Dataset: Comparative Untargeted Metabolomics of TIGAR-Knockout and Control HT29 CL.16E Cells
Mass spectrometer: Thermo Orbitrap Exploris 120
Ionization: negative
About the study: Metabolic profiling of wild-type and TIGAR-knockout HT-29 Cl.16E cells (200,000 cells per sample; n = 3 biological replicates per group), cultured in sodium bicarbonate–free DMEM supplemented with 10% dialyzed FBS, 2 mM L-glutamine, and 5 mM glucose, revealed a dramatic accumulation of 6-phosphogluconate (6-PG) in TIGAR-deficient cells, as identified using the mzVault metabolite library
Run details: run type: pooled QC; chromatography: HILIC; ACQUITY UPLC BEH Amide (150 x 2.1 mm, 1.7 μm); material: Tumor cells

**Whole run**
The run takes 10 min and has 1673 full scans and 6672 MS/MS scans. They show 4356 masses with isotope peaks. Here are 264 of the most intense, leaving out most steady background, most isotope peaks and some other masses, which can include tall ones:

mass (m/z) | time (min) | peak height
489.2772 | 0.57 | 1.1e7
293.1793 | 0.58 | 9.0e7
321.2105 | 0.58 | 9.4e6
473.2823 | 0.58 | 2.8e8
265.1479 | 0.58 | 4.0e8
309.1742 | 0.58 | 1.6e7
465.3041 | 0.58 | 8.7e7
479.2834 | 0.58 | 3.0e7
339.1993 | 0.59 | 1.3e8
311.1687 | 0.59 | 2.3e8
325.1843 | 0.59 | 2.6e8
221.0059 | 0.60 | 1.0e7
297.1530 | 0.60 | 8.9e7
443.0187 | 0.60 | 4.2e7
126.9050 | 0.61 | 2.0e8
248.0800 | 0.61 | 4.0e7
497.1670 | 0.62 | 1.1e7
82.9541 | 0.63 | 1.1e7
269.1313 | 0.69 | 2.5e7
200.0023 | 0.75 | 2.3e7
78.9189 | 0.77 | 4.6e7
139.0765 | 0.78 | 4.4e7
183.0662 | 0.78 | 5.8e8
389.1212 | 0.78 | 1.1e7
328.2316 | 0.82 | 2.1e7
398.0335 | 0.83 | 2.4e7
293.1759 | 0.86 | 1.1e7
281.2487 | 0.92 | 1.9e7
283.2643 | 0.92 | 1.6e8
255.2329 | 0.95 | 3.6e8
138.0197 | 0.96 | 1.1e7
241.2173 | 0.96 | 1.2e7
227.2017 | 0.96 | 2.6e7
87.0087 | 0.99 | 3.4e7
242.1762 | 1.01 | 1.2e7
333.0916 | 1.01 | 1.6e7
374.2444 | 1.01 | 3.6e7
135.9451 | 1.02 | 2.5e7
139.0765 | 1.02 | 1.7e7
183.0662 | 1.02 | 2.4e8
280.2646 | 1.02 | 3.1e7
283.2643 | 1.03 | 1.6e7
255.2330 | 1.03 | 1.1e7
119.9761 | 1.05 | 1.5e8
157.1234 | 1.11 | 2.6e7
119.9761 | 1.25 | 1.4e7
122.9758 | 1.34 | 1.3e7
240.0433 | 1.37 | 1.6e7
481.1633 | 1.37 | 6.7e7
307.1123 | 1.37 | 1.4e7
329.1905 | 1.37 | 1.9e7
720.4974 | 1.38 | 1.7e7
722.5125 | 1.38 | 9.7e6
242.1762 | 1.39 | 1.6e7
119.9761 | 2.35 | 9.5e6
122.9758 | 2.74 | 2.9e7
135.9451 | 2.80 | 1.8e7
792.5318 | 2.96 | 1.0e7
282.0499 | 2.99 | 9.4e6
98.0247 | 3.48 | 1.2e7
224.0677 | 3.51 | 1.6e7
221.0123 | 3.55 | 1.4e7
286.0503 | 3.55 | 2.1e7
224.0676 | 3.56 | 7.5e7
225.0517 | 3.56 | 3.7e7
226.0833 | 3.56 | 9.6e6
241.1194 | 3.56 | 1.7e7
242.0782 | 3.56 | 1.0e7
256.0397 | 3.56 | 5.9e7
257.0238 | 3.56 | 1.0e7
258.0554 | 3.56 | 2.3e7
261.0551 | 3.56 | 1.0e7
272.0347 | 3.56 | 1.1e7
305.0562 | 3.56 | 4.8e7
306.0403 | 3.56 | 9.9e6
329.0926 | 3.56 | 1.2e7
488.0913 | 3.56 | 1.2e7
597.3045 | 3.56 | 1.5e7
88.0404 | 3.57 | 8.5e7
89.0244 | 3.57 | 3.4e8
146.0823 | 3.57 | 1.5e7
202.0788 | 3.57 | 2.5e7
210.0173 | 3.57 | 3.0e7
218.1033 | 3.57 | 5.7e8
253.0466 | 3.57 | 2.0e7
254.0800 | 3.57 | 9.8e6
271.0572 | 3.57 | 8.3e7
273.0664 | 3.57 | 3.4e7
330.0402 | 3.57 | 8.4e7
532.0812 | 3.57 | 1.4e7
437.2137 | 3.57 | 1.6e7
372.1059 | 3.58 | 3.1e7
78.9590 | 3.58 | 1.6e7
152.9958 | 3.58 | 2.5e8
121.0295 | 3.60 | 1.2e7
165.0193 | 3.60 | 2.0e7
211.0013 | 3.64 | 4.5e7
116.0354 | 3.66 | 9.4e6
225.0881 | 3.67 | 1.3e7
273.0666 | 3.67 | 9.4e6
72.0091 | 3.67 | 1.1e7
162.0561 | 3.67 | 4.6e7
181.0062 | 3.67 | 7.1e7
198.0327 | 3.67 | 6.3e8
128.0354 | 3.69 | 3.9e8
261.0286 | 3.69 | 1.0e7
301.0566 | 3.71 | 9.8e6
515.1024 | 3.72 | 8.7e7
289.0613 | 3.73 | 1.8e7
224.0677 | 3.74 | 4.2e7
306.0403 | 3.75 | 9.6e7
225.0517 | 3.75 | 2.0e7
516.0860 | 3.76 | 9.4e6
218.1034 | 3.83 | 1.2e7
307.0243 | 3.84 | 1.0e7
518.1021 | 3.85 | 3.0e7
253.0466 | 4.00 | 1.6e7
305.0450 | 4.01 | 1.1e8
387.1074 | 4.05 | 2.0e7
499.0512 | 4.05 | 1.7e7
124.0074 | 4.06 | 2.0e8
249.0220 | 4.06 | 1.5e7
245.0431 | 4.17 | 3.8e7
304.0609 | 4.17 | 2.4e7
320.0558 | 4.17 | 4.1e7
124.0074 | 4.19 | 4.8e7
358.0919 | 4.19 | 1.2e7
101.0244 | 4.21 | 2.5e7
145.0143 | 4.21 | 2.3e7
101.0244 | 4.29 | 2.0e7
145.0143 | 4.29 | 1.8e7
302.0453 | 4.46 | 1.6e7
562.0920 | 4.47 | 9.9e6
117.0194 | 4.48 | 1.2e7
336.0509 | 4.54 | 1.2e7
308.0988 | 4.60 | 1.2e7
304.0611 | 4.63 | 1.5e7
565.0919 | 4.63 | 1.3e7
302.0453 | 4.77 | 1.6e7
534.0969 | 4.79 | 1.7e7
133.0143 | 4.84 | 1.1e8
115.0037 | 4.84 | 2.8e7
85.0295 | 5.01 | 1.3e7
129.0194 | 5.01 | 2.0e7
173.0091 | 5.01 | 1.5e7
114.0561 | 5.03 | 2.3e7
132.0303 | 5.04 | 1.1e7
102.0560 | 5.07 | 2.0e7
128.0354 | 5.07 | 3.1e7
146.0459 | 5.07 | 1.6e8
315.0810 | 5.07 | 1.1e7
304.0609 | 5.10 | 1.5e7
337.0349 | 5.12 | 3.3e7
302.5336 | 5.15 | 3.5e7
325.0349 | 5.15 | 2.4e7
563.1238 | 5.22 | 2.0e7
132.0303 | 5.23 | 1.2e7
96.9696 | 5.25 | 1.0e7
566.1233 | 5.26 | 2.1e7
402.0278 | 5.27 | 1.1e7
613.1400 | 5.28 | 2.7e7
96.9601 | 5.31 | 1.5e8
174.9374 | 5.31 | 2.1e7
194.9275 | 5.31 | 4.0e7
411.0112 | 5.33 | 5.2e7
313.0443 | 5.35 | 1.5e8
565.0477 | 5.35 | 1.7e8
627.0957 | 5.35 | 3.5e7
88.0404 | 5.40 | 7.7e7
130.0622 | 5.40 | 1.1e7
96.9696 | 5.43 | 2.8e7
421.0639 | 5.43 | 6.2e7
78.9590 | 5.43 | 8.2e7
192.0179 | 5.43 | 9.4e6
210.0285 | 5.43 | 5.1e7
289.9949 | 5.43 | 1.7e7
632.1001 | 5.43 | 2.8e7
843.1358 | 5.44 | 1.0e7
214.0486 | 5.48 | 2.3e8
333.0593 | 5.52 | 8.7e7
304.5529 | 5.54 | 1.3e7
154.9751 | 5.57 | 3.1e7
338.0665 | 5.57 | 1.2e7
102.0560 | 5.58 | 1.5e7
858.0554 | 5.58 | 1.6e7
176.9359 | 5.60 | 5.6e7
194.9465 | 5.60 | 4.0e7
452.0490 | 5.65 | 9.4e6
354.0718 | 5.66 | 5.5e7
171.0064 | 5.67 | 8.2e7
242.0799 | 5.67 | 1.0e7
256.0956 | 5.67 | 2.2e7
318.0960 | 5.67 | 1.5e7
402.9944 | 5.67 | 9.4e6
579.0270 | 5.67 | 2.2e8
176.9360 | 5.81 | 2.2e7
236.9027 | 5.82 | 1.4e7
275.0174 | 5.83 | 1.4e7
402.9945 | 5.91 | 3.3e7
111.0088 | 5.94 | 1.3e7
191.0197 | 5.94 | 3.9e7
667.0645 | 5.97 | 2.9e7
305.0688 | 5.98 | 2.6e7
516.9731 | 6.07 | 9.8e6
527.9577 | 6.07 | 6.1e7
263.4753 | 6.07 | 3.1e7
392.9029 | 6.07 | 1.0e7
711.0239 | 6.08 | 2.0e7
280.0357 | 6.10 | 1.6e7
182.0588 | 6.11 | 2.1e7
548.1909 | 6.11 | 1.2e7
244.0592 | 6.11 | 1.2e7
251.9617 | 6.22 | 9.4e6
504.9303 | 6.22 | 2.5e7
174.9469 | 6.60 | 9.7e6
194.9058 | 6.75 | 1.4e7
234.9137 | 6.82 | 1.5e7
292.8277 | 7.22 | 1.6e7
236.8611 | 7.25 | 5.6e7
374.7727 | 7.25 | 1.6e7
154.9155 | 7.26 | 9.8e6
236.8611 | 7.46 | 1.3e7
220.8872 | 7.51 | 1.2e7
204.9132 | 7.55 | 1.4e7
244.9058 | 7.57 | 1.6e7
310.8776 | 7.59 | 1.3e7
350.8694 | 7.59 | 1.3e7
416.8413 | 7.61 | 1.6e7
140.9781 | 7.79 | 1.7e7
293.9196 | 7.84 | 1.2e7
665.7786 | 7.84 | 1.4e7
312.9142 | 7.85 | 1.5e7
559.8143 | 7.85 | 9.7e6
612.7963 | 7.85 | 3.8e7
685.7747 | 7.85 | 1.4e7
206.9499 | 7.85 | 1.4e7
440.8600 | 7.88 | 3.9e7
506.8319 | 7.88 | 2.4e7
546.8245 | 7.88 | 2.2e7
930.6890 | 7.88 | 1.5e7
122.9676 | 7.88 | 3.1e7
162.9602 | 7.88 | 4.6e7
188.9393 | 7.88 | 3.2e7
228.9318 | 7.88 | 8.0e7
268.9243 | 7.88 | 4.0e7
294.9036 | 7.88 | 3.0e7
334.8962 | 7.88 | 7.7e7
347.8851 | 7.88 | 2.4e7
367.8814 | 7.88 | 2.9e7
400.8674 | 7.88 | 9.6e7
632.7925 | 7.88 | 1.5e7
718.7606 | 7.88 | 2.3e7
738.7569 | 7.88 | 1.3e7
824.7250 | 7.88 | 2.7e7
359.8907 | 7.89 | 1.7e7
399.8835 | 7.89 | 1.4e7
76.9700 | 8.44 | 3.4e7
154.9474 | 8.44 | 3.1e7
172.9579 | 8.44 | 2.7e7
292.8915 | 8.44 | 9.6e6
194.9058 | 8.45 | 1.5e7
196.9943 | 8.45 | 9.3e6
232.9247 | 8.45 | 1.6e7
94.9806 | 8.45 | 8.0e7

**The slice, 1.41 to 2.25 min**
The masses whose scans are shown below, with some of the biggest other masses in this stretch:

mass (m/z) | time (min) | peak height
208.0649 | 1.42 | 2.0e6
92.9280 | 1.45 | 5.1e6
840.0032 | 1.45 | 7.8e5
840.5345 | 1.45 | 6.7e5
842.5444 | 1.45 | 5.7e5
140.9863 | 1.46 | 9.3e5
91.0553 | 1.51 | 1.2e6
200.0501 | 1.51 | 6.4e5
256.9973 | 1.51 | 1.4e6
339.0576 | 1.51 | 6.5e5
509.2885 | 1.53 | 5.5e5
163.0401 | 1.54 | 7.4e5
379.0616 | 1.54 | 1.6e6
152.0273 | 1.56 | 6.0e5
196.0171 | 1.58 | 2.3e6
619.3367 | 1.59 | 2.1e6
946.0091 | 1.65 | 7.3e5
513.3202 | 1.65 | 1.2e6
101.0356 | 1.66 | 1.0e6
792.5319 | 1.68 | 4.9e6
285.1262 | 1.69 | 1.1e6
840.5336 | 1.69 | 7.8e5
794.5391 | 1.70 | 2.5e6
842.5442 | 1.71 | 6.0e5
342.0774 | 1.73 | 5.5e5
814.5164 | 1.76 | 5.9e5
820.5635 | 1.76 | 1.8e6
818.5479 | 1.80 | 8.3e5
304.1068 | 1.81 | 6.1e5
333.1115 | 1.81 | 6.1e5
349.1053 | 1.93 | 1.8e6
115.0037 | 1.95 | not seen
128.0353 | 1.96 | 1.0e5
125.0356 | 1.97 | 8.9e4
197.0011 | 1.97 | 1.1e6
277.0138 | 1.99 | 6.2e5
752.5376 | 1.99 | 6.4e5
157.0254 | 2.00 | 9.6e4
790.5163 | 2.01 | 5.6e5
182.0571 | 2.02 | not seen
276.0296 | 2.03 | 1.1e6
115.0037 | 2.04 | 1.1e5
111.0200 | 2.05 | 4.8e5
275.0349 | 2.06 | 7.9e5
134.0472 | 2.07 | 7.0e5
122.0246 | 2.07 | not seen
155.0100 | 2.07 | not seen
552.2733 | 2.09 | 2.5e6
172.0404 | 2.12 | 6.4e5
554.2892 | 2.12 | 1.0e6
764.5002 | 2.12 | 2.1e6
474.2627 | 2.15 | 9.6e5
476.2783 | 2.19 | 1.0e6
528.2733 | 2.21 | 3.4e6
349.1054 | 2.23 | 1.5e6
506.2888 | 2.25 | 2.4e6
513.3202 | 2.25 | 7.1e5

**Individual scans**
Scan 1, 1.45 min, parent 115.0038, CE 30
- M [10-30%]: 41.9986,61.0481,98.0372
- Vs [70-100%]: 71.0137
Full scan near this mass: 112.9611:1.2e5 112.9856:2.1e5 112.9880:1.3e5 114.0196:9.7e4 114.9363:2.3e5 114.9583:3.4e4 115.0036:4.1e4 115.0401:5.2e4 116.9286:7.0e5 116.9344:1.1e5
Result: Composition C4H3O4-; not identified further. Estimated probability 1.00.
Peak assignments: 71.0137 C3H3O2- loss of CO2

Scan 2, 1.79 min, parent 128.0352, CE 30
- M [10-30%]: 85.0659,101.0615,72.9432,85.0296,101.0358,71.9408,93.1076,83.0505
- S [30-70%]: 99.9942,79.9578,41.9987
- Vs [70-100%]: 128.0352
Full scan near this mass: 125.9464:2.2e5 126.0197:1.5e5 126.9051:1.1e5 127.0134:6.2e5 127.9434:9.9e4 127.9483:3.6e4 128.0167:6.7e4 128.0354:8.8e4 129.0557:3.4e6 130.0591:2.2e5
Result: Best ion formula, uncertain: C5H6NO3-. The spectrum may be mixed.

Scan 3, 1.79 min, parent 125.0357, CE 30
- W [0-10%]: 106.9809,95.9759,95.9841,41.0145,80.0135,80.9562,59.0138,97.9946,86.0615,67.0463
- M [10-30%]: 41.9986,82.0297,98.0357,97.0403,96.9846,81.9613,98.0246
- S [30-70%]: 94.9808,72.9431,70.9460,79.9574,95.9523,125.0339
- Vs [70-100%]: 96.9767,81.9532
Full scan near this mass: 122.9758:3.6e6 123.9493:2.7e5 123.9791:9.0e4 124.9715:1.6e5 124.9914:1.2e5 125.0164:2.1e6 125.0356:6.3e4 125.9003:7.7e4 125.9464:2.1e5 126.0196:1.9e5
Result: Best ion formula, uncertain: C5H5N2O2-. The spectrum may be mixed.

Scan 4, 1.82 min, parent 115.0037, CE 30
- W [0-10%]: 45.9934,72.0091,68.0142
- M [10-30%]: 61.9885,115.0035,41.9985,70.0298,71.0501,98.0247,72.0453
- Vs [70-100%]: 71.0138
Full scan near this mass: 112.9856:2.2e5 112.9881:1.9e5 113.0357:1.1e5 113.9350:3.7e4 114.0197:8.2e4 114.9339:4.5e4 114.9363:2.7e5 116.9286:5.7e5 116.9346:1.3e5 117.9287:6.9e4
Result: Composition C4H3O4-; not identified further. Estimated probability 1.00.
Peak assignments: 71.0138 C3H3O2- loss of CO2; 115.0035 C4H3O4- precursor

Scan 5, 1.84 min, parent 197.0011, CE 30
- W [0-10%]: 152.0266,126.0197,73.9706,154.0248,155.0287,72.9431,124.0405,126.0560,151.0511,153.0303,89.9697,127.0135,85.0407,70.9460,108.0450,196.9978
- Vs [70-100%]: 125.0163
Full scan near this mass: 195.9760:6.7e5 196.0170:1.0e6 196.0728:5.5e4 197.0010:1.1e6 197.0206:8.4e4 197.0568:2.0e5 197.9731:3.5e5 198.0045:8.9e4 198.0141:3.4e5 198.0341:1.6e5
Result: Likely formula C9H7ClO3 ([M-H]-, ion C9H6ClO3-). Estimated probability 0.97. Class: Benzene and substituted derivatives.
Peak assignments: 125.0163 C7H6Cl- loss of C2O3
Ranked candidates for C9H7ClO3 [M-H]-: 3-(4-chlorophenyl)-2-oxopropanoic acid, O=C(O)C(=O)Cc1ccc(Cl)cc1, p=0.06; 3-(3-chlorophenyl)-2-oxopropanoic acid, O=C(O)C(=O)Cc1cccc(Cl)c1, p=0.04; not listed, p=0.90

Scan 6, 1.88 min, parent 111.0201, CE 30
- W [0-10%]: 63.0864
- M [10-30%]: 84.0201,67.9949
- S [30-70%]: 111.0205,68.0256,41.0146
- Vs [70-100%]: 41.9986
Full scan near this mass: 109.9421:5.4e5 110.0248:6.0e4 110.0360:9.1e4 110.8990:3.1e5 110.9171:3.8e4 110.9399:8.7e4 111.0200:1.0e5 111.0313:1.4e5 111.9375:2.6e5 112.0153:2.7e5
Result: Likely formula C4H4N2O2 ([M-H]-, ion C4H3N2O2-). Estimated probability 0.96.
Peak assignments: 41.9986 CNO- loss of C3H3NO; 111.0205 C4H3N2O2- precursor
Ranked candidates for C4H4N2O2 [M-H]-: Uracil, O=c1cc[nH]c(=O)[nH]1, p=0.19; 4-hydroxy-1H-pyrimidin-6-one, O=c1cc(O)nc[nH]1, p=0.11; not listed, p=0.70

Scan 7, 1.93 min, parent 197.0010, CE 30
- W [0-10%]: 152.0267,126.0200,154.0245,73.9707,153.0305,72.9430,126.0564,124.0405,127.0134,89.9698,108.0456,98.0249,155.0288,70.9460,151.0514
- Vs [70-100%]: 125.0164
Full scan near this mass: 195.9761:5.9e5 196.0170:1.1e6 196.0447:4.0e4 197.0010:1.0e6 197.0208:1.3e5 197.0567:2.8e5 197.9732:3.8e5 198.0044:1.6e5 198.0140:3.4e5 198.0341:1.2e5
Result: Likely formula C9H7ClO3 ([M-H]-, ion C9H6ClO3-). Estimated probability 0.97. Class: Benzene and substituted derivatives.
Peak assignments: 125.0164 C7H6Cl- loss of C2O3
Ranked candidates for C9H7ClO3 [M-H]-: 3-(4-chlorophenyl)-2-oxopropanoic acid, O=C(O)C(=O)Cc1ccc(Cl)cc1, p=0.06; 3-(3-chlorophenyl)-2-oxopropanoic acid, O=C(O)C(=O)Cc1cccc(Cl)c1, p=0.04; not listed, p=0.90

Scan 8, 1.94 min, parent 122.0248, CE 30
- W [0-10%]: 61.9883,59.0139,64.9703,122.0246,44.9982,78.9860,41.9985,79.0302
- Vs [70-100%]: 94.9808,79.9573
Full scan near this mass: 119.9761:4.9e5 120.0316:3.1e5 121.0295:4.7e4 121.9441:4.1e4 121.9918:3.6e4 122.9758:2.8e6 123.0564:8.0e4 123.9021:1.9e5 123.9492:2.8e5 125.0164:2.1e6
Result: Best ion formula, uncertain: C6H4NO2-. Some main peaks are unassigned, so the spectrum may be mixed.

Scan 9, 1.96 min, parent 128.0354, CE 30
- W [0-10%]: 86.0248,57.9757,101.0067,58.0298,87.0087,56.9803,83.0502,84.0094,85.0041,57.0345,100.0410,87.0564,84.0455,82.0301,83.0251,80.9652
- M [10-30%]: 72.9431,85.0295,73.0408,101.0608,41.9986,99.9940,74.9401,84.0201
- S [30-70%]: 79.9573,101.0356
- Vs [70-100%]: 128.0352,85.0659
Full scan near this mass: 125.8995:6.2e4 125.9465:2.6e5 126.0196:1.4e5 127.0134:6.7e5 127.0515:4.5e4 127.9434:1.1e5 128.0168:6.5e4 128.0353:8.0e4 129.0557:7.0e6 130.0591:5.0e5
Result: Composition C5H6NO3-; not identified further. The spectrum may be mixed.

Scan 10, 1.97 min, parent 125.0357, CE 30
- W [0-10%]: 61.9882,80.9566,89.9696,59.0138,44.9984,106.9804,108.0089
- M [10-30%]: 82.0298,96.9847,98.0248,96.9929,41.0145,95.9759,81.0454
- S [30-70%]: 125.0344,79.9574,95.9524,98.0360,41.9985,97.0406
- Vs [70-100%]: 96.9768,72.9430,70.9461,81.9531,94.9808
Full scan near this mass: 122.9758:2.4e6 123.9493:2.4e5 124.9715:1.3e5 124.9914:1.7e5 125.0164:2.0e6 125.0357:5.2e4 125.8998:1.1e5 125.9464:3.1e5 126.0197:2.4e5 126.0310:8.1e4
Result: Best ion formula, uncertain: C5H5N2O2-. The spectrum may be mixed.

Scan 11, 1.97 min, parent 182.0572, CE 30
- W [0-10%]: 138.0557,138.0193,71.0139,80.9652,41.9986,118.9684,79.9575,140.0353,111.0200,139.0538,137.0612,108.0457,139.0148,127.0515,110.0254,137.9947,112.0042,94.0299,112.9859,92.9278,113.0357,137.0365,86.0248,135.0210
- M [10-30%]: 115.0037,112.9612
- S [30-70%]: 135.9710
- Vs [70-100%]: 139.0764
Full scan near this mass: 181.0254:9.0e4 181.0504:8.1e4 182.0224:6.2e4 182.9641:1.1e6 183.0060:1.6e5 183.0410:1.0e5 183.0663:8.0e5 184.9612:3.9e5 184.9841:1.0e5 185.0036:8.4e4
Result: Best ion formula, uncertain: C7H8N3O3-. Another ion of the same compound would help confirm this. Some main peaks are unassigned, so the spectrum may be mixed.

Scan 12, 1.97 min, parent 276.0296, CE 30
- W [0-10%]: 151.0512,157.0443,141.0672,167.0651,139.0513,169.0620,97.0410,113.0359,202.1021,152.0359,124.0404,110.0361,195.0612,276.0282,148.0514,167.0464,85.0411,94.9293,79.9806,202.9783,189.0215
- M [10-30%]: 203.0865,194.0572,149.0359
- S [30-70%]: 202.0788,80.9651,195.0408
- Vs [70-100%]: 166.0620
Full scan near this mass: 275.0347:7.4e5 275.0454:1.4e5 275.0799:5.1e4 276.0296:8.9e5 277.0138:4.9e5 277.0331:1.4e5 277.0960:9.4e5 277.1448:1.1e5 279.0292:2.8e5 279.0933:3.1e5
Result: Best ion formula, uncertain: C8H10N3O6S-. Estimated probability 0.75.
Peak assignments: 80.9651 HO3S- loss of C8H9N3O3; 97.0410 C4H5N2O- loss of C4H5NO5S; 113.0359 C4H5N2O2- loss of C4H5NO4S; 139.0513 C6H7N2O2- loss of C2H3NO4S; 141.0672 C6H9N2O2- loss of C2HNO4S; 149.0359 C7H5N2O2- loss of CH5NO4S; 151.0512 C7H7N2O2- loss of CH3NO4S; 152.0359 C7H6NO3- loss of CH4N2O3S; 157.0443 C6H9N2OS- loss of C2HNO5; 166.0620 C7H8N3O2- loss of CH2O4S; 169.0620 C7H9N2O3- loss of CHNO3S; 194.0572 C8H8N3O3- loss of H2O3S; 195.0408 C8H7N2O4- loss of H3NO2S; 276.0282 C8H10N3O6S- precursor

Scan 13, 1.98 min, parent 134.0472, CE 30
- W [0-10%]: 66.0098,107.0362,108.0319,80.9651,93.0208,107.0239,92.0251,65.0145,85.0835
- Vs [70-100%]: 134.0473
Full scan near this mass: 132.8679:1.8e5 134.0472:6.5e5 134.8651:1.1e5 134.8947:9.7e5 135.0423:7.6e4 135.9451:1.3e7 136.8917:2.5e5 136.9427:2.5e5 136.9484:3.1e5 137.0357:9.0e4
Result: Composition C5H4N5-; not identified further. Estimated probability 1.00.
Peak assignments: 65.0145 C3HN2- loss of C2H3N3; 92.0251 C4H2N3- loss of CH2N2; 107.0362 C4H3N4- loss of HCN; 134.0473 C5H4N5- precursor

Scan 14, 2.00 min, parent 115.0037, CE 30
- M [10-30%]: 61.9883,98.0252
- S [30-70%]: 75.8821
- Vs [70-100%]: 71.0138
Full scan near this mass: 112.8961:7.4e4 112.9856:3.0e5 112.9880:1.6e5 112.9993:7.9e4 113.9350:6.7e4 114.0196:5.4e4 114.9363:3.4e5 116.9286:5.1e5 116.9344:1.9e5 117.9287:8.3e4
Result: Composition C4H3O4-; not identified further. Estimated probability 1.00.
Peak assignments: 71.0138 C3H3O2- loss of CO2

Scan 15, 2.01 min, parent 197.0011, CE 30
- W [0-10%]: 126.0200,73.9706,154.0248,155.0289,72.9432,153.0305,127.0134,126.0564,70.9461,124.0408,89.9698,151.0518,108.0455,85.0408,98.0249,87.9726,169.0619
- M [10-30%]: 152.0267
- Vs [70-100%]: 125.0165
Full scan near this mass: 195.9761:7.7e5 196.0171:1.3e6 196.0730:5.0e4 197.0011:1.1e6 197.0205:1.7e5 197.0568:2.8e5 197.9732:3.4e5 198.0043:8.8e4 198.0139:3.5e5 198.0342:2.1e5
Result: Likely formula C9H7ClO3 ([M-H]-, ion C9H6ClO3-). Estimated probability 0.97. Class: Benzene and substituted derivatives.
Peak assignments: 125.0165 C7H6Cl- loss of C2O3
Ranked candidates for C9H7ClO3 [M-H]-: 3-(4-chlorophenyl)-2-oxopropanoic acid, O=C(O)C(=O)Cc1ccc(Cl)cc1, p=0.06; 3-(3-chlorophenyl)-2-oxopropanoic acid, O=C(O)C(=O)Cc1cccc(Cl)c1, p=0.04; not listed, p=0.90

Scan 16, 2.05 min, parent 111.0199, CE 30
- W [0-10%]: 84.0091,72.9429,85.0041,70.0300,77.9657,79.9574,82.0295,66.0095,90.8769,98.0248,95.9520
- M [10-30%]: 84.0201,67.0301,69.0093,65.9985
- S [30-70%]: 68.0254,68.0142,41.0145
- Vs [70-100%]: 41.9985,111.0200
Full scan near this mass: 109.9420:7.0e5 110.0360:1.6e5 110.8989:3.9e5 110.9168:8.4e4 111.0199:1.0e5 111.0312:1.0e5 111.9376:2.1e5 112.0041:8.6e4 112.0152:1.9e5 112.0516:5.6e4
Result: Composition C4H3N2O2-; not identified further. Estimated probability 1.00.
Peak assignments: 41.9985 CNO- loss of C3H3NO; 65.9985 C3NO- loss of CH3NO; 67.0301 C3H3N2- loss of CO2; 68.0142 C3H2NO- loss of HNCO; 69.0093 C2HN2O- loss of C2H2O; 84.0091 C3H2NO2- loss of HCN; 85.0041 C2HN2O2- loss of C2H2; 111.0200 C4H3N2O2- precursor

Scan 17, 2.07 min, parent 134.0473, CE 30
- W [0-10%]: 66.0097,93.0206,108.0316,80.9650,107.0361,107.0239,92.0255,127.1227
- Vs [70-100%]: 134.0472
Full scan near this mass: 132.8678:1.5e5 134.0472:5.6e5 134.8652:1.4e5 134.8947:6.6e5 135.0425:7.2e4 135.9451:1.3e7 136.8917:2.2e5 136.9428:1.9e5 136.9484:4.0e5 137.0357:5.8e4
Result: Likely formula C5H5N5 ([M-H]-, ion C5H4N5-). Estimated probability 0.98.
Peak assignments: 92.0255 C4H2N3- loss of CH2N2; 107.0361 C4H3N4- loss of HCN; 134.0472 C5H4N5- precursor

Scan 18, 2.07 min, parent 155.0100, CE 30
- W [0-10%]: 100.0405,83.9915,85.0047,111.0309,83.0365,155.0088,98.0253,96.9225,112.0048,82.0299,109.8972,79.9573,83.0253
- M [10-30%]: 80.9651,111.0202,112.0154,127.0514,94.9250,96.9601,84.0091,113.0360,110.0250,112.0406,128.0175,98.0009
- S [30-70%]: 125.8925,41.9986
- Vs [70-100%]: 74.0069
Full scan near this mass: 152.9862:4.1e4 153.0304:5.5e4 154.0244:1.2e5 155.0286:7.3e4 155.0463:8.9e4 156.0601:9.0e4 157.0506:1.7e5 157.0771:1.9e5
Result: Likely formula C5H4N2O4 ([M-H]-, ion C5H3N2O4-). Some main peaks are unassigned, so the spectrum may be mixed.

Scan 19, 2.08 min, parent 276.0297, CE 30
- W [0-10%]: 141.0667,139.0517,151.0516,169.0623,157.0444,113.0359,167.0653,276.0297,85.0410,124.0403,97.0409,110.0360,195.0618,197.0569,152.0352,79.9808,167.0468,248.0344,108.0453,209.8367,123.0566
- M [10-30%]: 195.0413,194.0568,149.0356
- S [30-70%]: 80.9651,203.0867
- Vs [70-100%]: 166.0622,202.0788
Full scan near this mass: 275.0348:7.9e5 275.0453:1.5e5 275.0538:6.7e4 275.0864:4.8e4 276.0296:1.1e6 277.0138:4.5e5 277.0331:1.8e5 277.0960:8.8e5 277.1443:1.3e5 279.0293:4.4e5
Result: Best ion formula, uncertain: C8H10N3O6S-. Estimated probability 0.75.
Peak assignments: 80.9651 HO3S- loss of C8H9N3O3; 85.0410 C3H5N2O- loss of C5H5NO5S; 113.0359 C4H5N2O2- loss of C4H5NO4S; 124.0403 C6H6NO2- loss of C2H4N2O4S; 139.0517 C6H7N2O2- loss of C2H3NO4S; 141.0667 C6H9N2O2- loss of C2HNO4S; 149.0356 C7H5N2O2- loss of CH5NO4S; 151.0516 C7H7N2O2- loss of CH3NO4S; 157.0444 C6H9N2OS- loss of C2HNO5; 166.0622 C7H8N3O2- loss of CH2O4S; 169.0623 C7H9N2O3- loss of CHNO3S; 194.0568 C8H8N3O3- loss of H2O3S; 195.0413 C8H7N2O4- loss of H3NO2S; 276.0297 C8H10N3O6S- precursor

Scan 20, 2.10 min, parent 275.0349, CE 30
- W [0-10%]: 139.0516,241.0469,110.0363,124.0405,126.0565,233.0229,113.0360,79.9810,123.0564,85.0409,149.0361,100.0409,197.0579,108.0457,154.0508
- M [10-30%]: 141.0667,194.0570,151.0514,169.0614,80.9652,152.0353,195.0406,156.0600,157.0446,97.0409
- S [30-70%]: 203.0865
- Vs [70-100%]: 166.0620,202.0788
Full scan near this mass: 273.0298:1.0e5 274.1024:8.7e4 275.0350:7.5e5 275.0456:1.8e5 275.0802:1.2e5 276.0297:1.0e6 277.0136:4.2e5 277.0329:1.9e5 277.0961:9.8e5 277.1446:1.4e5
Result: Fragments with one fitting formula: 169.0614 C7H9N2O3-, 141.0667 C6H9N2O2-, 139.0516 C6H7N2O2-, 126.0565 C6H8NO2-, 124.0405 C6H6NO2-, 123.0564 C6H7N2O-, 113.0360 C4H5N2O2-, 110.0363 C4H4N3O-, 97.0409 C4H5N2O-, 85.0409 C3H5N2O-.

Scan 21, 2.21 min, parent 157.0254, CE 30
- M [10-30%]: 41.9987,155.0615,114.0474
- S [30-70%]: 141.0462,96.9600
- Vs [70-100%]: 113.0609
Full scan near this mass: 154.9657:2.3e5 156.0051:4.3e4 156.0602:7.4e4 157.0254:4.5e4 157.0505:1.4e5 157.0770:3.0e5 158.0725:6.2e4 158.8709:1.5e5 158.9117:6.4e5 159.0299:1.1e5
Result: Composition C5H5N2O4-; not identified further. This scan alone may not settle the call. The spectrum may be mixed.

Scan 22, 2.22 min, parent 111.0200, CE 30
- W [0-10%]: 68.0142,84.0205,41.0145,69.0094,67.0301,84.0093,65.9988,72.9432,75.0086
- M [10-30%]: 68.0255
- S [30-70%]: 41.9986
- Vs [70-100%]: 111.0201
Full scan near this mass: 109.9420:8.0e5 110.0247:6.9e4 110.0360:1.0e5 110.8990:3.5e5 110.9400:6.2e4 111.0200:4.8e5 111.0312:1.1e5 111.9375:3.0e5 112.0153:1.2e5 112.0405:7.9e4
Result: Likely formula C4H4N2O2 ([M-H]-, ion C4H3N2O2-). Estimated probability 1.00.
Peak assignments: 41.9986 CNO- loss of C3H3NO; 67.0301 C3H3N2- loss of CO2; 68.0142 C3H2NO- loss of HNCO; 69.0094 C2HN2O- loss of C2H2O; 111.0201 C4H3N2O2- precursor
Ranked candidates for C4H4N2O2 [M-H]-: Uracil, O=c1cc[nH]c(=O)[nH]1, p=0.19; 4-hydroxy-1H-pyrimidin-6-one, O=c1cc(O)nc[nH]1, p=0.11; not listed, p=0.70

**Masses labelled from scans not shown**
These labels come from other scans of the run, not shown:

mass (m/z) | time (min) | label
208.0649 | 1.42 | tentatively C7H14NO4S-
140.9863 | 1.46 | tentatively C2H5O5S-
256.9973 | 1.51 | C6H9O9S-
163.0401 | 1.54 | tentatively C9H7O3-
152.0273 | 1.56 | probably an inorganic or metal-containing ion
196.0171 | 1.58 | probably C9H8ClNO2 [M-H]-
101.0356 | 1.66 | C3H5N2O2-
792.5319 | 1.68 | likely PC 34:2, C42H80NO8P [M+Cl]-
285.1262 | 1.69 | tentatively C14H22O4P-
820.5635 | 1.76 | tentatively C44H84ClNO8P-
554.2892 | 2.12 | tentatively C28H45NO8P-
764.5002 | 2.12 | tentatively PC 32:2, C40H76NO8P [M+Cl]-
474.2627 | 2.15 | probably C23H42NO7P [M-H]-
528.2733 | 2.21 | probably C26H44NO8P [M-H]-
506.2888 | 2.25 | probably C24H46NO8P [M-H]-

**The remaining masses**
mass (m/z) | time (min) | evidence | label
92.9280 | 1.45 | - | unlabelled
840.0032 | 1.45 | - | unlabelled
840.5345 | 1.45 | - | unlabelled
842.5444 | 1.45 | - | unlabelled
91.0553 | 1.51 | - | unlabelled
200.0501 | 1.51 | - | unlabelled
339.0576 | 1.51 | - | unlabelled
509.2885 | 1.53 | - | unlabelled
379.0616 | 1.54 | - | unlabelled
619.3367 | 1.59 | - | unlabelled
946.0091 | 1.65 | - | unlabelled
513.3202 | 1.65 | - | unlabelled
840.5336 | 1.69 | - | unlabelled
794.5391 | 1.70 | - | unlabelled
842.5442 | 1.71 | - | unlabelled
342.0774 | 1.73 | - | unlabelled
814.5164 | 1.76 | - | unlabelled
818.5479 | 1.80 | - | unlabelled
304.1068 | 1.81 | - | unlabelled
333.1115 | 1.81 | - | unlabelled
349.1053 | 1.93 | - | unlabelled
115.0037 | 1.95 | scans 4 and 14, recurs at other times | C4H3O4- (not in the survey scan, so doubtful) (perhaps background, or a peak's tail)
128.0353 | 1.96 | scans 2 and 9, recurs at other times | tentatively C5H6NO3- (the spectrum may be mixed) (perhaps background, or a peak's tail)
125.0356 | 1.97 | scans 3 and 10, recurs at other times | tentatively C5H5N2O2- (the spectrum may be mixed) (perhaps background, or a peak's tail)
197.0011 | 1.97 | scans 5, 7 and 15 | probably C9H7ClO3 [M-H]-
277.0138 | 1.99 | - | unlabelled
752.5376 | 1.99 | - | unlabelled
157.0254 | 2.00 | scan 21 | probably C5H5N2O4- (the spectrum may be mixed)
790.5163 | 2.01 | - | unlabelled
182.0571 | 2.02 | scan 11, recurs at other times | tentatively C7H8N3O3- (the spectrum may be mixed) (not in the survey scan, so doubtful) (perhaps background, or a peak's tail)
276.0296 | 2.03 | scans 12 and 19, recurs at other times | tentatively C8H10N3O6S- (perhaps background, or a peak's tail)
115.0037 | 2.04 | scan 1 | C4H3O4-
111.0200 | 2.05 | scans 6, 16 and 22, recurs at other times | probably C4H4N2O2 [M-H]- (perhaps background, or a peak's tail)
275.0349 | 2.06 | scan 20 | unlabelled
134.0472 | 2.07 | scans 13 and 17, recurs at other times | probably C5H5N5 [M-H]- (perhaps background, or a peak's tail)
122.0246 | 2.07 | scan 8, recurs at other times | tentatively C6H4NO2- (the spectrum may be mixed) (not in the survey scan, so doubtful) (perhaps background, or a peak's tail)
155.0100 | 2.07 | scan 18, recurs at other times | probably C5H4N2O4 [M-H]- (the spectrum may be mixed) (not in the survey scan, so doubtful) (perhaps background, or a peak's tail)
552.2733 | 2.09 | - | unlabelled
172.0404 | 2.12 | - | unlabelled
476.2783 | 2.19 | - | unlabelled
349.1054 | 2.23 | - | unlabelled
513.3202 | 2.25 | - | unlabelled